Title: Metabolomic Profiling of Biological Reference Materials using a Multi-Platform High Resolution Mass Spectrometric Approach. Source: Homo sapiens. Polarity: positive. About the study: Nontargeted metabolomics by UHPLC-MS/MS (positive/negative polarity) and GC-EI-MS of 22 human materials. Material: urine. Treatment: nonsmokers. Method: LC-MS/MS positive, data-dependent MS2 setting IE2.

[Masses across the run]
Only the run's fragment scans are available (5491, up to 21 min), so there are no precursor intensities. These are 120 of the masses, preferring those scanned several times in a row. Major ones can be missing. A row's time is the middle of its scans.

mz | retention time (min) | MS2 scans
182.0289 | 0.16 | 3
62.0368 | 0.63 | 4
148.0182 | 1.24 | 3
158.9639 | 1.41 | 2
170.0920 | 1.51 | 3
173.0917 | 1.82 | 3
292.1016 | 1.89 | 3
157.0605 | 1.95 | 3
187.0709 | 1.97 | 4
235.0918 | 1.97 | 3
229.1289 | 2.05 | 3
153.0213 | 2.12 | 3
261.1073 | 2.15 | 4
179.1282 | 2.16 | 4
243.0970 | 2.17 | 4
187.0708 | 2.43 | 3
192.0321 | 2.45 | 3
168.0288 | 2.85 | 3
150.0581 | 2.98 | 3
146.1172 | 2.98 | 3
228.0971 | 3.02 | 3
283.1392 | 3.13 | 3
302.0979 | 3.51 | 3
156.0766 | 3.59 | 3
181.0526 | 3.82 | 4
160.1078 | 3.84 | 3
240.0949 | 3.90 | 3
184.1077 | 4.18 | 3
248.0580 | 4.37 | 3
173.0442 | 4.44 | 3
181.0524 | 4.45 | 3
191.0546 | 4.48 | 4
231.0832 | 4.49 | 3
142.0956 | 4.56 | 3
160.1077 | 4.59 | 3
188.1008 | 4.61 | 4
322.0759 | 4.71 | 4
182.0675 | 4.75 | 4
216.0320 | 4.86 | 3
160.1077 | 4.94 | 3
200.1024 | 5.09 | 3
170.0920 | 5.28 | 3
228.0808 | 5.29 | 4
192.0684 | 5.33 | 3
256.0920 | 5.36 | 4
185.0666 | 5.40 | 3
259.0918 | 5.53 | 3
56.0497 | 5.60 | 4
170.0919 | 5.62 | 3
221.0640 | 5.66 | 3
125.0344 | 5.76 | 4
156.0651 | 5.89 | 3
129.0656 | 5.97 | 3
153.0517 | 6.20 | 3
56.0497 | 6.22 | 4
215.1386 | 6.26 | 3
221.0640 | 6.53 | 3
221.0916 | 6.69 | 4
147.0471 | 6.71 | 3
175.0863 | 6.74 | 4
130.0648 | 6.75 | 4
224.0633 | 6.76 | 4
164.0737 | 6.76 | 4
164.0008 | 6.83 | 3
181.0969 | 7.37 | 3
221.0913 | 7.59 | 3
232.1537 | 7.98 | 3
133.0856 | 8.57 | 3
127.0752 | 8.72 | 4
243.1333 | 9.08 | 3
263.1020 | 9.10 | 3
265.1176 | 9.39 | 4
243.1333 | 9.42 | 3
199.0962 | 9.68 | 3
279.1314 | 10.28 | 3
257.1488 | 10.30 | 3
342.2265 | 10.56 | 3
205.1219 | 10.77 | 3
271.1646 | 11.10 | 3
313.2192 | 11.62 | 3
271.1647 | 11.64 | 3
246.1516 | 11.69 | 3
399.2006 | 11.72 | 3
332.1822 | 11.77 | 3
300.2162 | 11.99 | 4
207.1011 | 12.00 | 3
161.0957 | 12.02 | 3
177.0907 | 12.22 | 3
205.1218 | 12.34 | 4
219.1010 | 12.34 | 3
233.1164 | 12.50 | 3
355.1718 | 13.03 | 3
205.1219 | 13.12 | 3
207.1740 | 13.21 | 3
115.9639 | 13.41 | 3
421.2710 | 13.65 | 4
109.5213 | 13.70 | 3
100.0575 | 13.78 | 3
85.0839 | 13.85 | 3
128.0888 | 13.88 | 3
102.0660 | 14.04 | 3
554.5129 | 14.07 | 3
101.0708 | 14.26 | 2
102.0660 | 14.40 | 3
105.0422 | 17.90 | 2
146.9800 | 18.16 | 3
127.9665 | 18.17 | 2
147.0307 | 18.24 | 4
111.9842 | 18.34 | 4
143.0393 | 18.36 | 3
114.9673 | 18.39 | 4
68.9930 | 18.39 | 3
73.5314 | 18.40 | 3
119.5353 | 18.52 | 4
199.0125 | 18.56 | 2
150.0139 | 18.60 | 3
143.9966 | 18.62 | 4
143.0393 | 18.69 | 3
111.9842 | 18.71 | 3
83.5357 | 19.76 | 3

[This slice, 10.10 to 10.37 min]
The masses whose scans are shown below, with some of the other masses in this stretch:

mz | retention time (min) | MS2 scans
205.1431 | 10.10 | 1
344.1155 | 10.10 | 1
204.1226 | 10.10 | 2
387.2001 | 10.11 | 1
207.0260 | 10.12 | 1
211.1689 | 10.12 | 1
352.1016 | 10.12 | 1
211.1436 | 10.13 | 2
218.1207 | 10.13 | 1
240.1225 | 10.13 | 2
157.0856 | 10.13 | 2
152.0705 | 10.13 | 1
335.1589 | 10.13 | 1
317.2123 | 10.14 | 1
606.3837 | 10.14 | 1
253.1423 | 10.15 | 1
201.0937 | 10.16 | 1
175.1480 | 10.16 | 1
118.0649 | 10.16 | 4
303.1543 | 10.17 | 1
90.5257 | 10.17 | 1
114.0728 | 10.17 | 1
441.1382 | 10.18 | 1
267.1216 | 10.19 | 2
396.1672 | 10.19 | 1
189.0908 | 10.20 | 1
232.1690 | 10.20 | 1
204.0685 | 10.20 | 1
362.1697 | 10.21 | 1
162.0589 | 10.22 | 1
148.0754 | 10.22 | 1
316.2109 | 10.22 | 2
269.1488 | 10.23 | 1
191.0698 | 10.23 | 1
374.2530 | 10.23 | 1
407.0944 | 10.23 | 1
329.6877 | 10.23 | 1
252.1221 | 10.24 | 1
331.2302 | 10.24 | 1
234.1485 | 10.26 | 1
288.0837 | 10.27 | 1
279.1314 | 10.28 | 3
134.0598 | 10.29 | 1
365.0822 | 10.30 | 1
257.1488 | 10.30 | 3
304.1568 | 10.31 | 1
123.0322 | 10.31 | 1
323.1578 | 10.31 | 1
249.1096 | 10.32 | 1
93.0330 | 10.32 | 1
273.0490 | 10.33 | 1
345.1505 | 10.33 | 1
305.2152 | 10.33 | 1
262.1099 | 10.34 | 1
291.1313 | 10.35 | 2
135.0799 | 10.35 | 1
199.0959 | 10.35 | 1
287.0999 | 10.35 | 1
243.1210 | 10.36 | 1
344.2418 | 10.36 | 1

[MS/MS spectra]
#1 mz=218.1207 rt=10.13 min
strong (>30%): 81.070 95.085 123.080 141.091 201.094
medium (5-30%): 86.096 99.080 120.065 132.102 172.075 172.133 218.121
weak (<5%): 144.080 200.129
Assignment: Ion formula probably C10H20NO2S+. (p = 0.68).
Peaks:
  81.070 = C6H9+
  86.096 = C5H12N+
  95.085 = C7H11+
  99.080 = C6H11O+
  123.080 = C8H11O+
  132.102 = C6H14NO2+ (loss of C4H6S)
  141.091 = C8H13O2+ (loss of C2H7NS)
  172.133 = C9H18NO2+ (loss of CH2S)
  201.094 = C10H17O2S+ (loss of NH3)
  218.121 = C10H20NO2S+ (precursor)

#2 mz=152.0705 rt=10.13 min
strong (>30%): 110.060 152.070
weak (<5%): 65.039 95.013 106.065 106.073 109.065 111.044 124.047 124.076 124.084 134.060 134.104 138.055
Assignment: Composition C8H10NO2+; not identified further. (p = 1.00).
Peaks:
  110.060 = C6H8NO+ (loss of C2H2O)
  134.060 = C8H8NO+ (loss of H2O)
  152.070 = C8H10NO2+ (precursor)

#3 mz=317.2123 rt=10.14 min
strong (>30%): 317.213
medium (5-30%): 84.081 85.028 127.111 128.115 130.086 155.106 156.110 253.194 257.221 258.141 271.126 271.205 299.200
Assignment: By mass alone: 155.106 C9H15O2+, 127.111 C8H15O+, 85.028 C4H5O2+, 84.081 C5H10N+. Possible markers: 84.081 (lysine or pipecolate immonium).

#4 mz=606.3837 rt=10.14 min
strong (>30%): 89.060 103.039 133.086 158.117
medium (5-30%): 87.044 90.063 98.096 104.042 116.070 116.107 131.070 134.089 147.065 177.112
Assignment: Ranked ion formulas (unconfirmed): C30H56NO11+ 0.52. Under C30H56NO11+: fragment formulas: 177.112 C8H17O4+, 158.117 C8H16NO2+, 147.065 C6H11O4+, 133.086 C6H13O3+, 131.070 C6H11O3+, 103.039 C4H7O3+, 89.060 C4H9O2+, 87.044 C4H7O2+.

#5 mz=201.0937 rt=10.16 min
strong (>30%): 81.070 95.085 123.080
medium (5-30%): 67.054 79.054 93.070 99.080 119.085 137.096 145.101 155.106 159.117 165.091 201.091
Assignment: Composition C10H17O2S+; not identified further. (p = 0.96).
Peaks:
  67.054 = C5H7+
  79.054 = C6H7+
  81.070 = C6H9+
  93.070 = C7H9+
  95.085 = C7H11+
  99.080 = C6H11O+
  119.085 = C9H11+
  123.080 = C8H11O+ (loss of C2H6OS)
  137.096 = C9H13O+ (loss of CH4OS)
  155.106 = C9H15O2+ (loss of CH2S)
  165.091 = C10H13O2+

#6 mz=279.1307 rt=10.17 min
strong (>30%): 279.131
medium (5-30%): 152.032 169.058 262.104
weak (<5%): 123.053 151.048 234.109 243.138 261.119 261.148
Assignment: C12H20N2NaO4+; most likely C12H20N2O4 as [M+Na]+. No structure assigned. (p = 0.96).
Possible structures for C12H20N2O4 [M+Na]+ (probability):
  5-amino-2-(hept-2-enoylamino)-5-oxopentanoic acid, CCCCC=CC(=O)NC(CCC(N)=O)C(=O)O (in silico), p=12%
  N(2)-[(2E)-3-methylhex-2-enoyl]-glutamine, CCCC(C)=CC(=O)NC(CCC(N)=O)C(=O)O, p=4%
  not listed, p=84%
Peaks:
  123.053 = C4H8N2NaO+
  151.048 = C5H8N2NaO2+
  152.032 = C5H7NNaO3+
  169.058 = C5H10N2NaO3+
  234.109 = C11H17NNaO3+ (loss of CH3NO)
  262.104 = C12H17NNaO4+ (loss of NH3)
  279.131 = C12H20N2NaO4+ (precursor)

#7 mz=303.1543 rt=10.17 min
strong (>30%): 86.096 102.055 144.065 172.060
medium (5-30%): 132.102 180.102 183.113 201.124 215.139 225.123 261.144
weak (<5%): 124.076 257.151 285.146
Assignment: C13H23N2O6+; most likely C13H22N2O6 as [M+H]+. No structure assigned. (p = 0.88).
Peaks:
  86.096 = C5H12N+
  102.055 = C4H8NO2+
  124.076 = C7H10NO+
  132.102 = C6H14NO2+
  144.065 = C6H10NO3+
  172.060 = C7H10NO4+
  180.102 = C10H14NO2+
  183.113 = C9H15N2O2+
  201.124 = C9H17N2O3+
  215.139 = C10H19N2O3+ (loss of C3H4O3)
  225.123 = C11H17N2O3+ (loss of C2H6O3)
  261.144 = C11H21N2O5+ (loss of C2H2O)

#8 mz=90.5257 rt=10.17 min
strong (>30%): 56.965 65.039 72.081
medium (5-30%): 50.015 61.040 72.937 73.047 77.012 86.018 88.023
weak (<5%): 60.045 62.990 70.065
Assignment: No confident match or formula.

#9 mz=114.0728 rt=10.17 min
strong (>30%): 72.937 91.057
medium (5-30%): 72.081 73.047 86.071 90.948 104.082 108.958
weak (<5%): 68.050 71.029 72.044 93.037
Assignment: No annotation.

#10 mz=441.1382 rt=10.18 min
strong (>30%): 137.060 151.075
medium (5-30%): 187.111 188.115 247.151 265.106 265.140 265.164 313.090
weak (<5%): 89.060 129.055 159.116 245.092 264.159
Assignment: Mass differences fit C6H8O6 to 265.106. By mass alone: 137.060 C8H9O2+.

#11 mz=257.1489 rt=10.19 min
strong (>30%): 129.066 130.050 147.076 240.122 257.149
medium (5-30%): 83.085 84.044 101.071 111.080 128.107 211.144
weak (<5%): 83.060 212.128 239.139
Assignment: Appears at about the same time as scan 6, and together they fit one molecule, C12H20N2O4, as [M+Na]+ there and [M+H]+ here. That would make the ion C12H21N2O4+.
Possible structures for C12H20N2O4 [M+H]+ (probability):
  N(2)-[(2E)-3-methylhex-2-enoyl]-glutamine, CCCC(C)=CC(=O)NC(CCC(N)=O)C(=O)O, p=17%
  5-amino-2-(hept-2-enoylamino)-5-oxopentanoic acid, CCCCC=CC(=O)NC(CCC(N)=O)C(=O)O (in silico), p=6%
  not listed, p=77%
Peaks:
  83.060 = C4H7N2+
  83.085 = C6H11+
  84.044 = C4H6NO+
  101.071 = C4H9N2O+
  111.080 = C7H11O+
  128.107 = C7H14NO+
  129.066 = C5H9N2O2+
  130.050 = C5H8NO3+
  147.076 = C5H11N2O3+
  211.144 = C11H19N2O2+ (loss of CH2O2)
  212.128 = C11H18NO3+ (loss of CH3NO)
  239.139 = C12H19N2O3+ (loss of H2O)
  240.122 = C12H18NO4+ (loss of NH3)
  257.149 = C12H21N2O4+ (precursor)

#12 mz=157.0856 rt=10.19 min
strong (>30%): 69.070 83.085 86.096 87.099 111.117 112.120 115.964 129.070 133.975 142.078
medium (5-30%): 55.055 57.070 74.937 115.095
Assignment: Mass differences fit C2H2O3 to 83.085. By mass alone: 83.085 C6H11+, 69.070 C5H9+, 57.070 C4H9+, 55.055 C4H7+.

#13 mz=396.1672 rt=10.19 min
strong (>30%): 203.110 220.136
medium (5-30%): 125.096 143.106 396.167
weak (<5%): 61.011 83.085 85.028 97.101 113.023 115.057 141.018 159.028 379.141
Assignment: Ion formula probably C16H30NO8S+. (p = 0.78).
Peaks:
  97.101 = C7H13+
  125.096 = C8H13O+
  143.106 = C8H15O2+
  203.110 = C10H19O2S+
  220.136 = C10H22NO2S+
  379.141 = C16H27O8S+ (loss of NH3)
  396.167 = C16H30NO8S+ (precursor)

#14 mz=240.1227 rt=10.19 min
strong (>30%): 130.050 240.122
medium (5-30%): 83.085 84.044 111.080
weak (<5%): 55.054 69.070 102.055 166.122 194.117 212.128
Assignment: Composition C12H18NO4+; not identified further. (p = 1.00).
Peaks:
  55.054 = C4H7+
  83.085 = C6H11+
  84.044 = C4H6NO+
  111.080 = C7H11O+
  130.050 = C5H8NO3+
  240.122 = C12H18NO4+ (precursor)

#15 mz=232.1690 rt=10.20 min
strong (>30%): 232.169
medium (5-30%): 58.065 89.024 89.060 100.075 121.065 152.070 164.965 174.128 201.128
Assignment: Ion formula probably C15H22NO+. (p = 0.90).
Possible structures for C15H21NO [M+H]+ (probability):
  2-(6,7-dimethyl-6-azabicyclo[3.2.1]octan-1-yl)phenol, CC1N(C)C2CCCC1(c1ccccc1O)C2, p=7%
  CNC1C2CCC1(C)c1cc(OC)ccc1C2, p=6%
  CNCC1=C(c2cccc(OC)c2)CCCC1 (in silico), p=4%
  not listed, p=83%
Peaks:
  58.065 = C3H8N+
  100.075 = C5H10NO+
  121.065 = C8H9O+
  174.128 = C12H16N+ (loss of C3H6O)
  201.128 = C14H17O+ (loss of CH5N)
  232.169 = C15H22NO+ (precursor)

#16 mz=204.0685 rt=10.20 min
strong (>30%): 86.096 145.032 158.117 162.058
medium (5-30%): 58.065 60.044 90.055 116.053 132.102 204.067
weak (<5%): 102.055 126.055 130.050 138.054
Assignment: C8H14NO3S+; most likely C8H13NO3S as [M+H]+. No structure assigned. (p = 0.79). Likely class: Carboxylic acids and derivatives.
Peaks:
  58.065 = C3H8N+
  60.044 = C2H6NO+
  86.096 = C5H12N+
  90.055 = C3H8NO2+
  102.055 = C4H8NO2+
  116.053 = C5H10NS+ (loss of C3H4O3)
  132.102 = C6H14NO2+ (loss of C2OS)
  145.032 = C6H9O2S+ (loss of C2H5NO)
  162.058 = C6H12NO2S+ (loss of C2H2O)
  204.067 = C8H14NO3S+ (precursor)

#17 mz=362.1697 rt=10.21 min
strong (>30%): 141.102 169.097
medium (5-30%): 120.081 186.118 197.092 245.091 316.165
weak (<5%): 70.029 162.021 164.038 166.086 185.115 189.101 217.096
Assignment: C18H24N3O5+; most likely C18H23N3O5 as [M+H]+. No structure assigned. (p = 0.75). Likely class: Carboxylic acids and derivatives.
Possible structures for C18H23N3O5 [M+H]+ (probability):
  CC(C)C1N=C(O)C(CC(=O)NC(Cc2ccccc2)C(=O)O)N=C1O (in silico), p=14%
  not listed, p=86%
Peaks:
  120.081 = C8H10N+
  141.102 = C7H13N2O+
  169.097 = C8H13N2O2+
  197.092 = C9H13N2O3+
  245.091 = C13H13N2O3+
  316.165 = C17H22N3O3+ (loss of CH2O2)

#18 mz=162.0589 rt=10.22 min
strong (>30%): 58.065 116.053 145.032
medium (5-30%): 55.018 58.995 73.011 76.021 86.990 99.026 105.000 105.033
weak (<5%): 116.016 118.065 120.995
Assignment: Mass differences fit NH3 to 145.032, CH2O2 to 116.053. By mass alone: 58.065 C3H8N+, 55.018 C3H3O+.

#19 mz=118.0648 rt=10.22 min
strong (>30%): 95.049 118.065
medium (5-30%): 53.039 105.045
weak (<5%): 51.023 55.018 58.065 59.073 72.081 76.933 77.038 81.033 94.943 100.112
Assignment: Composition C8H8N+; not identified further.

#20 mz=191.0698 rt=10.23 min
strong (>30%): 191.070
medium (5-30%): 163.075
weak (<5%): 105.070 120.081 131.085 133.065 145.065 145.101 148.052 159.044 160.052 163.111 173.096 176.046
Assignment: The ion is best explained as C11H11O3+.
Peaks:
  105.070 = C8H9+ (loss of C3H2O3)
  133.065 = C9H9O+ (loss of C2H2O2)
  145.065 = C10H9O+ (loss of CH2O2)
  148.052 = C9H8O2+•
  159.044 = C10H7O2+ (loss of CH4O)
  160.052 = C10H8O2+•
  163.075 = C10H11O2+ (loss of CO)
  176.046 = C10H8O3+•
  191.070 = C11H11O3+ (precursor)

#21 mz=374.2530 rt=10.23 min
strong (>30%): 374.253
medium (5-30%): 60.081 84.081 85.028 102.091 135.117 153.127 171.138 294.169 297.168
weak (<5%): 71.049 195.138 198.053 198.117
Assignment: C19H36NO6+; most likely C19H35NO6 as [M+H]+. No structure assigned. (p = 0.74).
Peaks:
  60.081 = C3H10N+
  71.049 = C4H7O+
  84.081 = C5H10N+
  85.028 = C4H5O2+
  102.091 = C5H12NO+
  135.117 = C10H15+
  153.127 = C10H17O+
  171.138 = C10H19O2+
  195.138 = C12H19O2+
  294.169 = C16H24NO4+
  297.168 = C16H25O5+
  374.253 = C19H36NO6+ (precursor)

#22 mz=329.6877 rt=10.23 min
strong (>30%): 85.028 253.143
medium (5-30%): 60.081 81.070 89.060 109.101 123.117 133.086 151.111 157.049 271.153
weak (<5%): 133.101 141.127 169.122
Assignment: By mass alone: 123.117 C9H15+, 109.101 C8H13+, 89.060 C4H9O2+, 85.028 C4H5O2+, 81.070 C6H9+, 60.081 C3H10N+. Possible markers: 89.060 (polyethylene glycol unit), 85.028 (the acylcarnitine marker).

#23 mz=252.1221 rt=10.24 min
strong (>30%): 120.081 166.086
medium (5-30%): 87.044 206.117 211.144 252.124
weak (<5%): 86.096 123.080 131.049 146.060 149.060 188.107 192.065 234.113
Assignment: C13H18NO4+; most likely C13H17NO4 as [M+H]+. No structure assigned. (p = 0.98).
Peaks:
  87.044 = C4H7O2+
  120.081 = C8H10N+
  166.086 = C9H12NO2+ (loss of C4H6O2)
  192.065 = C10H10NO3+ (loss of C3H8O)
  206.117 = C12H16NO2+ (loss of CH2O2)
  252.124 = C13H18NO4+ (precursor)

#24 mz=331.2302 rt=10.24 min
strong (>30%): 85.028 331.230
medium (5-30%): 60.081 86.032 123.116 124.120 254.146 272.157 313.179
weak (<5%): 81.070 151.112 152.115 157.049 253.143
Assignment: Probably CAR 10:1;O, C17H31NO5, as [M+H]+. The selected precursor is its M+1 isotope peak. (p = 0.76)

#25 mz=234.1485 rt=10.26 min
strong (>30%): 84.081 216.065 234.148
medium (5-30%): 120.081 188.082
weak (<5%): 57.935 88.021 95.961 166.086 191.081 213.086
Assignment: Composition C14H20NO2+; not identified further. (p = 1.00).
Peaks:
  84.081 = C5H10N+
  120.081 = C8H10N+
  234.148 = C14H20NO2+ (precursor)

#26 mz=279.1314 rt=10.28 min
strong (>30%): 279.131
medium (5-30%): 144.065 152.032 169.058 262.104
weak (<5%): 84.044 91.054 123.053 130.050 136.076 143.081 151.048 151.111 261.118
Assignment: C12H20N2NaO4+; most likely C12H20N2O4 as [M+Na]+. No structure assigned. (p = 0.98).
Peaks:
  84.044 = C4H6NO+
  91.054 = C7H7+
  123.053 = C4H8N2NaO+
  130.050 = C5H8NO3+
  136.076 = C8H10NO+
  143.081 = C6H11N2O2+
  144.065 = C6H10NO3+
  151.048 = C5H8N2NaO2+
  151.111 = C10H15O+
  152.032 = C5H7NNaO3+
  169.058 = C5H10N2NaO3+
  262.104 = C12H17NNaO4+ (loss of NH3)
  279.131 = C12H20N2NaO4+ (precursor)

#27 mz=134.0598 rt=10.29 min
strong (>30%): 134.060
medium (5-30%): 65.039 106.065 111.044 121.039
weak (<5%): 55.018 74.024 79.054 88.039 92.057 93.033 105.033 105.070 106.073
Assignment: Composition C8H8NO+; not identified further.

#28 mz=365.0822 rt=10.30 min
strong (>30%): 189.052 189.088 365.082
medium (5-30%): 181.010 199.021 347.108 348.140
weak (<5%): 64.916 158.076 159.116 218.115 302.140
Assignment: Ranked ion formulas (unconfirmed): C15H18NaO9+ 0.33.

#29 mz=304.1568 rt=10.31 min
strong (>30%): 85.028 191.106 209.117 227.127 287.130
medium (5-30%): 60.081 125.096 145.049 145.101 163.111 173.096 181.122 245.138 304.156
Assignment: Ion formula probably C14H26NO4S+. (p = 0.53).
Peaks:
  60.081 = C3H10N+
  85.028 = C4H5O2+
  125.096 = C8H13O+
  145.049 = C6H9O4+
  145.101 = C11H13+
  163.111 = C11H15O+
  173.096 = C12H13O+
  181.122 = C11H17O2+
  191.106 = C12H15O2+
  209.117 = C12H17O3+
  227.127 = C12H19O4+ (loss of C2H7NS)
  287.130 = C14H23O4S+ (loss of NH3)
  304.156 = C14H26NO4S+ (precursor)

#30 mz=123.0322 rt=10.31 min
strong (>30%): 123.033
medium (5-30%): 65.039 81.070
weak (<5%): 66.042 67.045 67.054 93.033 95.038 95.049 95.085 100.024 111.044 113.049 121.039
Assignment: Mass differences fit CO to 95.038. By mass alone: 93.033 C6H5O+, 65.039 C5H5+.

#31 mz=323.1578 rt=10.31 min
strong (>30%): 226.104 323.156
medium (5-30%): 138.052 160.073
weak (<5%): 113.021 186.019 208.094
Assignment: C14H24N2NaO5+; most likely C14H24N2O5 as [M+Na]+. No structure assigned. (p = 0.98).
Peaks:
  138.052 = C5H9NNaO2+
  160.073 = C8H11NNaO+
  226.104 = C9H17NNaO4+ (loss of C5H7NO)
  323.156 = C14H24N2NaO5+ (precursor)

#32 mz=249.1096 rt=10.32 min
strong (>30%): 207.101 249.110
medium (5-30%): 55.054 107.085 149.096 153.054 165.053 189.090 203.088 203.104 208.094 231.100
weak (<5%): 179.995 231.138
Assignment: Ion formula probably C12H18NaO4+. The call may need more than this one scan. (p = 0.51).
Peaks:
  55.054 = C4H7+
  107.085 = C8H11+
  149.096 = C10H13O+
  153.054 = C8H9O3+ (loss of C4H9NaO)
  165.053 = C9H9O3+
  189.090 = C12H13O2+
  203.104 = C11H16NaO2+ (loss of CH2O2)
  207.101 = C12H15O3+
  249.110 = C12H18NaO4+ (precursor)

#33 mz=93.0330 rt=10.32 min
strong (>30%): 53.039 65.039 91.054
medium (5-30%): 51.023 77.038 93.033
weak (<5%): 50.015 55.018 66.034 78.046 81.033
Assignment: Composition C6H5O+; not identified further. May be an in-source fragment. (p = 0.91).
Peaks:
  51.023 = C4H3+ (loss of C2H2O)
  65.039 = C5H5+ (loss of CO)
  93.033 = C6H5O+ (precursor)

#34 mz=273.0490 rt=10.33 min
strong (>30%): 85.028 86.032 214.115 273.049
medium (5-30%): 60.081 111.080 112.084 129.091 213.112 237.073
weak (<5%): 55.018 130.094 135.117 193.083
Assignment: Mass differences fit HCl to 237.073. By mass alone: 85.028 C4H5O2+, 60.081 C3H10N+. Possible markers: 85.028 (the acylcarnitine marker).

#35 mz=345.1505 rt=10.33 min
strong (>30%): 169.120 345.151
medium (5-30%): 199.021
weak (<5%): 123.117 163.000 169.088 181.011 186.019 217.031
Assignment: C14H26NaO8+; most likely C14H26O8 as [M+Na]+. No structure assigned. (p = 0.97).
Possible structures for C14H26O8 [M+Na]+ (probability):
  CC(C)CC(C)(CO)COC1OC(C(=O)O)C(O)C(O)C1O, p=14%
  not listed, p=86%
Peaks:
  169.120 = C8H18NaO2+
  199.021 = C6H8NaO6+
  345.151 = C14H26NaO8+ (precursor)

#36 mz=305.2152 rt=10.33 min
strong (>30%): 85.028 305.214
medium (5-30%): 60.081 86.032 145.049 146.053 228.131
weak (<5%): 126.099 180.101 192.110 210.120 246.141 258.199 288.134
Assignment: Mass differences fit C3H9N to 246.141. By mass alone: 85.028 C4H5O2+, 60.081 C3H10N+. Possible markers: 85.028 (the acylcarnitine marker).

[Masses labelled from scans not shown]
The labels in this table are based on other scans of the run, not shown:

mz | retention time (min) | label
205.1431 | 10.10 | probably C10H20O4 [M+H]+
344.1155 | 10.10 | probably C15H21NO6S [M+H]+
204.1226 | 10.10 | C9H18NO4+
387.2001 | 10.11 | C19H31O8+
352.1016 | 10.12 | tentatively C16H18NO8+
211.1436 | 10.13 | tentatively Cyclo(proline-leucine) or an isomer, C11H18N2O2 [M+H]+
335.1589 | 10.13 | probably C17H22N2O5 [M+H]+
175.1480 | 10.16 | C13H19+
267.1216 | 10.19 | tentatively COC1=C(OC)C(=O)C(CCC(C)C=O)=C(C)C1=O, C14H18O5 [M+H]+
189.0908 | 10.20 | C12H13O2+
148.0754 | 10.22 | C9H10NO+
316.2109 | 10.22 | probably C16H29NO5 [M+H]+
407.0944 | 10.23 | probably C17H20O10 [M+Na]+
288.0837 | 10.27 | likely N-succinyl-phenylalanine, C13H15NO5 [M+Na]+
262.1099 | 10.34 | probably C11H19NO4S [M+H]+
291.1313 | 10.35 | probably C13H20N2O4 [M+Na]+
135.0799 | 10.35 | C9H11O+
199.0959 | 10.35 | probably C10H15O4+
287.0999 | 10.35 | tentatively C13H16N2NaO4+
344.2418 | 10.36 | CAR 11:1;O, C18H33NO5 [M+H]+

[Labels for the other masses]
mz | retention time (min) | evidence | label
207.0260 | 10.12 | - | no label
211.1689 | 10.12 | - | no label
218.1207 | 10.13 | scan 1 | tentatively C10H20NO2S+
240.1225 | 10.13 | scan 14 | C12H18NO4+
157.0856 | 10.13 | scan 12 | no label
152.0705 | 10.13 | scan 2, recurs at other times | C8H10NO2+ (perhaps background, or a peak's tail)
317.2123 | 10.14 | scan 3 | no label
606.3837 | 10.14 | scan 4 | no label
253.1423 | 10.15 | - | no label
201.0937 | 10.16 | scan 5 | C10H17O2S+
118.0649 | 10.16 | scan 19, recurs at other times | probably C8H8N+ (perhaps background, or a peak's tail)
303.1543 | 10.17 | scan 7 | probably C13H22N2O6 [M+H]+
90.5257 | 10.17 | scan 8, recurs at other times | no label (perhaps background, or a peak's tail)
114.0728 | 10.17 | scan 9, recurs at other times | no label (perhaps background, or a peak's tail)
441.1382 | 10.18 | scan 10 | no label
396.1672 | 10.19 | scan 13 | tentatively C16H30NO8S+
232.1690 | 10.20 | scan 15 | tentatively C15H22NO+
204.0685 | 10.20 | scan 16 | probably C8H13NO3S [M+H]+
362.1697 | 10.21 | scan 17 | probably C18H23N3O5 [M+H]+
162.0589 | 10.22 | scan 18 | no label
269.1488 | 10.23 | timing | probably [M+NH4]+ of the molecule that gives 252.1221 (C13H17NO4)
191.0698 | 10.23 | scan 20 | C11H11O3+
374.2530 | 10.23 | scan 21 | probably C19H35NO6 [M+H]+
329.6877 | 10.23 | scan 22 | no label
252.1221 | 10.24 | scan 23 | probably C13H17NO4 [M+H]+
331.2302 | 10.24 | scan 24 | perhaps an isotope peak of C17H32NO5+
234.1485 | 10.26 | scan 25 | C14H20NO2+
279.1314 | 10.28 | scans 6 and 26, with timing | probably [M+Na]+ of the molecule that gives 257.1488 (C12H20N2O4)
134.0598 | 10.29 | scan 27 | probably C8H8NO+
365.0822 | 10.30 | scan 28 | no label
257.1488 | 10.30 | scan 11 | probably C12H20N2O4 [M+H]+
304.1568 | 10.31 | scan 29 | tentatively C14H26NO4S+
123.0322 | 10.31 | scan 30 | no label
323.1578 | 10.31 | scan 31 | probably C14H24N2O5 [M+Na]+
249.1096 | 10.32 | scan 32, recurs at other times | tentatively C12H18NaO4+ (perhaps background, or a peak's tail)
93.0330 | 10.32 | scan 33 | probably C6H5O+
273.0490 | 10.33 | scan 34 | no label
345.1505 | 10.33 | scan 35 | probably C14H26O8 [M+Na]+
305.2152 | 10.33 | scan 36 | no label
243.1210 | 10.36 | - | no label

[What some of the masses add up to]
- At 10.24 min, 2 masses probably come from one molecule, C13H17NO4: 252.1221 [M+H]+ and 269.1488 [M+NH4]+.
- At 10.30 min, 2 masses probably come from one molecule, C12H20N2O4: 257.1488 [M+H]+ and 279.1314 [M+Na]+.